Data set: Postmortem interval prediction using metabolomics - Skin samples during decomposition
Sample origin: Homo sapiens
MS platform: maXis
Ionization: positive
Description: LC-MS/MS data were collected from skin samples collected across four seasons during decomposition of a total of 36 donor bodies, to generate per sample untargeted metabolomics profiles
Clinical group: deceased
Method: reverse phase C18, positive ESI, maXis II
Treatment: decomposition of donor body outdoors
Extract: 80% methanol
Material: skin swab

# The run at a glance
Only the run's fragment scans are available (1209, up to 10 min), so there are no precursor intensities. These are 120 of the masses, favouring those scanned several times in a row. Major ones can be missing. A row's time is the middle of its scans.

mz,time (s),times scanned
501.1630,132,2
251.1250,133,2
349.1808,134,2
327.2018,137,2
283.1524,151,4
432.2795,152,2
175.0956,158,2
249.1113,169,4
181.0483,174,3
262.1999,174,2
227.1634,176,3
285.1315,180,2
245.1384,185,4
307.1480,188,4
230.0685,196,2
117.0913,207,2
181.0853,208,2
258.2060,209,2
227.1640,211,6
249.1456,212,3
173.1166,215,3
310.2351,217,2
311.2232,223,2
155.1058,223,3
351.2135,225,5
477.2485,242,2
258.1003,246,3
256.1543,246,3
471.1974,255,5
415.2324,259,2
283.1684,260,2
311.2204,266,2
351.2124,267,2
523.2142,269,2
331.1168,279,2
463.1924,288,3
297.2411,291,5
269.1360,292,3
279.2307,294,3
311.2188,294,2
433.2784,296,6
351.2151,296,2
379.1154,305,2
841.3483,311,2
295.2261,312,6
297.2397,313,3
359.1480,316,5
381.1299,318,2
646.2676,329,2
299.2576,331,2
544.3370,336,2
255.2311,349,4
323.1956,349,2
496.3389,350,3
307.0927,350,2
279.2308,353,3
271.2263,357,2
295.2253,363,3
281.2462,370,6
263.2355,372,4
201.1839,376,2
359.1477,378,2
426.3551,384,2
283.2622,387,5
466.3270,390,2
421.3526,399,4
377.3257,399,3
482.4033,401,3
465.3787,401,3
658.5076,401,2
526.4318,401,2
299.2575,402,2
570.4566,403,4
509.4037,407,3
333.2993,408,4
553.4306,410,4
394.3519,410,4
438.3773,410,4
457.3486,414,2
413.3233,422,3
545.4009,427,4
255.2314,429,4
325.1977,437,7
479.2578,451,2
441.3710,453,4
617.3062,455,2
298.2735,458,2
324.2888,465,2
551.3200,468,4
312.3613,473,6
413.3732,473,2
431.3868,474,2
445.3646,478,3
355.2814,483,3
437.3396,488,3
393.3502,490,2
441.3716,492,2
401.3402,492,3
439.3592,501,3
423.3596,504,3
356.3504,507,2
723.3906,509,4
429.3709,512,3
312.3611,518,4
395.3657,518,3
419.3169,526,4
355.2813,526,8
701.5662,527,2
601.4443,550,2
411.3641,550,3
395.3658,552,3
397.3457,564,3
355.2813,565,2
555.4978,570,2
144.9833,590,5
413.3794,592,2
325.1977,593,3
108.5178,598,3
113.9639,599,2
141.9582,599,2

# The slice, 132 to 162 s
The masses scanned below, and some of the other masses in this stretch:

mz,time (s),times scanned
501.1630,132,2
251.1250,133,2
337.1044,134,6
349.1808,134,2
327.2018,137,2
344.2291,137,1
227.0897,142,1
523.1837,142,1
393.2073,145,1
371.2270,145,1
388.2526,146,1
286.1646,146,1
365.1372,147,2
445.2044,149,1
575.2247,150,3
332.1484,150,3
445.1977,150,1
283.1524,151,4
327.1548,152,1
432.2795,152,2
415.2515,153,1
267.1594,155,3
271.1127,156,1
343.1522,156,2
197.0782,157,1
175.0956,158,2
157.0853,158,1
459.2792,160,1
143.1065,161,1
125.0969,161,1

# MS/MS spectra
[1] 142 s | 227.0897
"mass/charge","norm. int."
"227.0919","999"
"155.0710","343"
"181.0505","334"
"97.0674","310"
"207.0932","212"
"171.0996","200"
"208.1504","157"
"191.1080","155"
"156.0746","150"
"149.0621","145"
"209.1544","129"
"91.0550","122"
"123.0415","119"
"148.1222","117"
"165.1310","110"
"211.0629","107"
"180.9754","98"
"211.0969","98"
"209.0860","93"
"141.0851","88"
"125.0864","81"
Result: Composition C11H15O5+; not identified further. A better scan would help confirm this. Much of the strong signal is not assigned to this ion.

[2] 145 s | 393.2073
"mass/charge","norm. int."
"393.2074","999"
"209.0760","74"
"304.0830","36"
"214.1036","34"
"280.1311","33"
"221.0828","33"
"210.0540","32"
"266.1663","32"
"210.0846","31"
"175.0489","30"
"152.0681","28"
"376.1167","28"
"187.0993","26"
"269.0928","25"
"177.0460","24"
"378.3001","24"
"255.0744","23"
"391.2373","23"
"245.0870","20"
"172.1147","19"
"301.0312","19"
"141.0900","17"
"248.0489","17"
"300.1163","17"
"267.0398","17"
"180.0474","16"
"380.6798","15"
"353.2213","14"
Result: Composition C16H34NaO9+; not identified further. This ion alone may not settle the call.

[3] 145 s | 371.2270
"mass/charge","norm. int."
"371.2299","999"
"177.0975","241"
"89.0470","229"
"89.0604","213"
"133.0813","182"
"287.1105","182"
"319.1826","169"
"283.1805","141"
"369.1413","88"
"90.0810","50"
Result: Ion formula probably C16H35O9+. A better scan would help confirm this.

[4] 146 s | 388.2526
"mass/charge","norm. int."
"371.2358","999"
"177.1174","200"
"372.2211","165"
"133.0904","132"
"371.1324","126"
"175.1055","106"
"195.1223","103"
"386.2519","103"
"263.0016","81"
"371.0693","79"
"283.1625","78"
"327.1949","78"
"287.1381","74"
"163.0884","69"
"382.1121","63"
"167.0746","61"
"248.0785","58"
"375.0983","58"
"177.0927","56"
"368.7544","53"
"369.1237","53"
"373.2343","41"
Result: Ion formula probably C16H38NO9+. This ion alone may not settle the call. Much of the strong signal is not assigned to this ion.

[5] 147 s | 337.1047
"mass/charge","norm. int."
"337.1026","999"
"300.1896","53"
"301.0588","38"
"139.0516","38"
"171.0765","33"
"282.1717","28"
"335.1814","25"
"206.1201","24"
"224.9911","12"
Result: Ion formula probably C18H18NaO5+. This ion alone may not settle the call.

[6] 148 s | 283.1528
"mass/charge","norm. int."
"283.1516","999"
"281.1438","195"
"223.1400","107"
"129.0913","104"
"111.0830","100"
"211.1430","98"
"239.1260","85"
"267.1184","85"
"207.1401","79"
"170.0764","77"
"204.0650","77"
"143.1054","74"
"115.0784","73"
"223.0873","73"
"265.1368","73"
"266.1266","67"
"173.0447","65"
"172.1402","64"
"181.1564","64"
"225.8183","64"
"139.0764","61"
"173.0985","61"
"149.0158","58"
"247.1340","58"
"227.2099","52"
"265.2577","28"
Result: Ion formula probably C15H23O5+. A better scan would help confirm this.

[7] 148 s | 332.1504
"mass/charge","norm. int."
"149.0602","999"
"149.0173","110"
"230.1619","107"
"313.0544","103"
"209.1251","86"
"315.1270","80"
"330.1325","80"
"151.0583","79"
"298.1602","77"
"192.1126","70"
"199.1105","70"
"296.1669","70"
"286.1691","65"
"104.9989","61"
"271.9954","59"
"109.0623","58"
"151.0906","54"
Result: Likely formula C18H18O5 ([M+NH4]+, ion C18H22NO5+). A better scan would help confirm this.
Annotated peaks: 149.0602 C9H9O2+ (C9H13NO3 lost); 199.1105 C14H15O+ (C4H7NO4 lost)
Possible structures for C18H18O5 [M+NH4]+ (probability): Diethylene glycol dibenzoate, O=C(OCCOCCOC(=O)c1ccccc1)c1ccccc1 43%; something else 57%

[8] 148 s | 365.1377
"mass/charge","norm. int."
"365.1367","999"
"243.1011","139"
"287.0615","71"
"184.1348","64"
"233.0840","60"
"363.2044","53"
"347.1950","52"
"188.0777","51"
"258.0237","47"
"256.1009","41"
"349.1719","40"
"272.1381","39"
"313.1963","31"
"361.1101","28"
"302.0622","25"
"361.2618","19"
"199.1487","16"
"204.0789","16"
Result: Ion formula probably C20H22NaO5+. This ion alone may not settle the call.

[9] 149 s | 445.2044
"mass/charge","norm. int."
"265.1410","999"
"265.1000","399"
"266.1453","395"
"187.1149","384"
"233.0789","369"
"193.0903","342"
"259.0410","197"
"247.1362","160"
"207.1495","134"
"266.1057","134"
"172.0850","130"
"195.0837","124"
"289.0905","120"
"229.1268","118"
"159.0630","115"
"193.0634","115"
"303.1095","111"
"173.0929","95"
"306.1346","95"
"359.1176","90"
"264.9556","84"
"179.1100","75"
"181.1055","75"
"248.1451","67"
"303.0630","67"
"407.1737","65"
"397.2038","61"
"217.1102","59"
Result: Likely formula C21H32O10 ([M+H]+, ion C21H33O10+). Much of the strong signal is not assigned to this ion.

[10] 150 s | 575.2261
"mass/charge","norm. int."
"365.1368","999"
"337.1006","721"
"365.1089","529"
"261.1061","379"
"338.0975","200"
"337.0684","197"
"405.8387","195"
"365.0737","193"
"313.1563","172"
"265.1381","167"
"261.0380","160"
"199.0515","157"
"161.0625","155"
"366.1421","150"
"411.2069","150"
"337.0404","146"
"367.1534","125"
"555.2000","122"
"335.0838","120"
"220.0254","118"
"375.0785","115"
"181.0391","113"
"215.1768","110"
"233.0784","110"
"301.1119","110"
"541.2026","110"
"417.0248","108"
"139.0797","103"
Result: Ion formula probably C31H36NaO9+. A better scan would help confirm this. Much of the strong signal is not assigned to this ion.

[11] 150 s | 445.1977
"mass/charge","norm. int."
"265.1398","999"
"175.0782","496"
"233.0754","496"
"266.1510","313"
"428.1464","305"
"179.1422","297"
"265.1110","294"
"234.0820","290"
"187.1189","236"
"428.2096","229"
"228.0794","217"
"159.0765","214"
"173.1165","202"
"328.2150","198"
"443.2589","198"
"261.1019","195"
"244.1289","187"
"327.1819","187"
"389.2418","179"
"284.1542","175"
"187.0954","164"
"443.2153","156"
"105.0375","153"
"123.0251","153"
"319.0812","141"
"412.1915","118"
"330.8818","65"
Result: No formula scored well. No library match.

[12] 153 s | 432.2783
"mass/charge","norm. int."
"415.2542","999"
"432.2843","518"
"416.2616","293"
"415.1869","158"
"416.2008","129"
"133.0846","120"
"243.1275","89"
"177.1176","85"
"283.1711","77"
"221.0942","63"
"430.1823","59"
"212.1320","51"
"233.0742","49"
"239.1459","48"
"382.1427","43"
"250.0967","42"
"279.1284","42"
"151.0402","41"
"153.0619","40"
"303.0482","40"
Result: Ion formula probably C18H42NO10+. This ion alone may not settle the call.
Annotated peaks: 133.0846 C6H13O3+; 151.0402 C8H7O3+; 415.2542 C18H39O10+ (NH3 lost); 432.2843 C18H42NO10+ precursor

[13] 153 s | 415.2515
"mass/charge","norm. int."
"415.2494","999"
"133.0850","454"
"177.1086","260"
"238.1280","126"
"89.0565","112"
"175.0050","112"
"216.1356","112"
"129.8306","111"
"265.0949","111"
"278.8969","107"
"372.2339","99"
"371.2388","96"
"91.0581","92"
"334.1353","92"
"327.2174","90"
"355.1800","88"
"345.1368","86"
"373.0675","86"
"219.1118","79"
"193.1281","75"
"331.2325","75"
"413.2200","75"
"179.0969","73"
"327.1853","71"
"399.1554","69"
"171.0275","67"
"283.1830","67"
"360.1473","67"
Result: Composition C18H39O10+; not identified further. A better scan would help confirm this.

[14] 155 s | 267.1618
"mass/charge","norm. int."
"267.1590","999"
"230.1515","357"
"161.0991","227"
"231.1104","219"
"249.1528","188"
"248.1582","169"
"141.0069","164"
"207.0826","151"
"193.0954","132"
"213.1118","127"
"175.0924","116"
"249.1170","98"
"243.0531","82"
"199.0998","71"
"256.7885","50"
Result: Losses from the precursor: H2O to 249.1528, C5H8 to 199.0998. No formula scored well. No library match.

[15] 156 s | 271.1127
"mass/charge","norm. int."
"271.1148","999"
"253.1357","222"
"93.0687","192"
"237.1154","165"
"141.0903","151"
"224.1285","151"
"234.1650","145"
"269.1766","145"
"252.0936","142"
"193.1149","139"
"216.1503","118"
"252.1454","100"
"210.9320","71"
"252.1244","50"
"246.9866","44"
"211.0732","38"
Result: Composition C11H20NaO6+; not identified further. This ion alone may not settle the call.

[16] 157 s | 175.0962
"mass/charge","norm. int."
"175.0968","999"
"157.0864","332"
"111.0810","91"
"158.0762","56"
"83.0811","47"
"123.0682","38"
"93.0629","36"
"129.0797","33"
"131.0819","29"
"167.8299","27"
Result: Likely formula C8H14O4 ([M+H]+, ion C8H15O4+). A better scan would help confirm this.
Annotated peaks: 111.0810 C7H11O+ (CH2O2 + H2O lost); 157.0864 C8H13O3+ (H2O lost); 175.0968 C8H15O4+ precursor
Possible structures for C8H14O4 [M+H]+ (probability): Suberic acid, O=C(O)CCCCCCC(=O)O 8%; 3-ethyl-4-hydroxy-5-(hydroxymethyl)-3-methyloxolan-2-one, CCC1(C)C(=O)OC(CO)C1O 5%; 2-(2-hydroxypropan-2-yl)oxolane-2-carboxylic acid, CC(C)(O)C1(C(=O)O)CCCO1 3%; something else 84%

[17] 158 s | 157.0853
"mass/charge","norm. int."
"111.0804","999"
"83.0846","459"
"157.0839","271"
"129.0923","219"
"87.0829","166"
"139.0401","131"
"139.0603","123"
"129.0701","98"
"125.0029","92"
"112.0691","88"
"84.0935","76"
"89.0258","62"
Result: Elutes with scan 16, and the two masses fit one molecule, C8H14O4, as [M+H]+ there and [M+H-H2O]+ here. The ion is then C8H13O3+.
Annotated peaks: 83.0846 C6H11+ (C2H2O3 lost); 111.0804 C7H11O+ (CH2O2 lost); 129.0923 C7H13O2+ (CO lost)
Possible structures for C8H12O3 [M+H]+ (probability): 3,3,5-trimethyloxane-2,6-dione, CC1CC(C)(C)C(=O)OC1=O 11%; something else 89%

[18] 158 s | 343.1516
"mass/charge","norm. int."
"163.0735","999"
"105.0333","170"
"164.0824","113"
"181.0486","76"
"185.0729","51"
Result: Composition C20H23O5+; not identified further. A better scan would help confirm this. Much of the strong signal is not assigned to this ion.

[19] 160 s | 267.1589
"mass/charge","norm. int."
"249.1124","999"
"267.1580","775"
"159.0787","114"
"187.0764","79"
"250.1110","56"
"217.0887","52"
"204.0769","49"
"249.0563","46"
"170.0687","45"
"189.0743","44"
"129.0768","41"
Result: Composition C15H23O4+; not identified further. A better scan would help confirm this. Much of the strong signal is not assigned to this ion.

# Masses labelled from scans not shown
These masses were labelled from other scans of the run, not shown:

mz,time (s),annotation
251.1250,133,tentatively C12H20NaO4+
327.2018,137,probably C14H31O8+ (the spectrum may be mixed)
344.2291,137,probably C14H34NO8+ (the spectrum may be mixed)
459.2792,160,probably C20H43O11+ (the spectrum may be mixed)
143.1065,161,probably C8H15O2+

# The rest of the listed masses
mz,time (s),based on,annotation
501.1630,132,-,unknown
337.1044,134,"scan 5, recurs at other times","tentatively C18H18NaO5+ (perhaps background, or a peak's tail)"
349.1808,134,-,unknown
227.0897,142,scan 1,probably C11H15O5+ (the spectrum may be mixed)
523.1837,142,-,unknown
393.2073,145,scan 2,probably C16H34NaO9+
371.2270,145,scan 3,tentatively C16H35O9+
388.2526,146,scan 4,tentatively C16H38NO9+ (the spectrum may be mixed)
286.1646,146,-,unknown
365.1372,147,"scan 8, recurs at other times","tentatively C20H22NaO5+ (perhaps background, or a peak's tail)"
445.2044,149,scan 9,probably C21H32O10 [M+H]+ (the spectrum may be mixed)
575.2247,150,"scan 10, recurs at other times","tentatively C31H36NaO9+ (the spectrum may be mixed) (perhaps background, or a peak's tail)"
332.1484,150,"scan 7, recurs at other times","probably C18H18O5 [M+NH4]+ (perhaps background, or a peak's tail)"
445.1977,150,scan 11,unknown
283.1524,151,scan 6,tentatively C15H23O5+
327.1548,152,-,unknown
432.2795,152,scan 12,tentatively C18H42NO10+
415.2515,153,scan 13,probably C18H39O10+
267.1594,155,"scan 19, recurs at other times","probably C15H23O4+ (the spectrum may be mixed) (perhaps background, or a peak's tail)"
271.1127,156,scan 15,probably C11H20NaO6+
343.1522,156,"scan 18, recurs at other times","probably C20H23O5+ (the spectrum may be mixed) (perhaps background, or a peak's tail)"
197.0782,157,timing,probably [M+Na]+ of the molecule that gives 175.0956 (C8H14O4)
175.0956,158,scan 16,probably C8H14O4 [M+H]+
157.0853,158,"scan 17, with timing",probably [M+H-H2O]+ of the molecule that gives 175.0956 (C8H14O4)
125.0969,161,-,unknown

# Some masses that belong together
- At 158 s, 3 masses probably come from one molecule, C8H14O4: 175.0956 [M+H]+, 197.0782 [M+Na]+ and 157.0853 [M+H-H2O]+.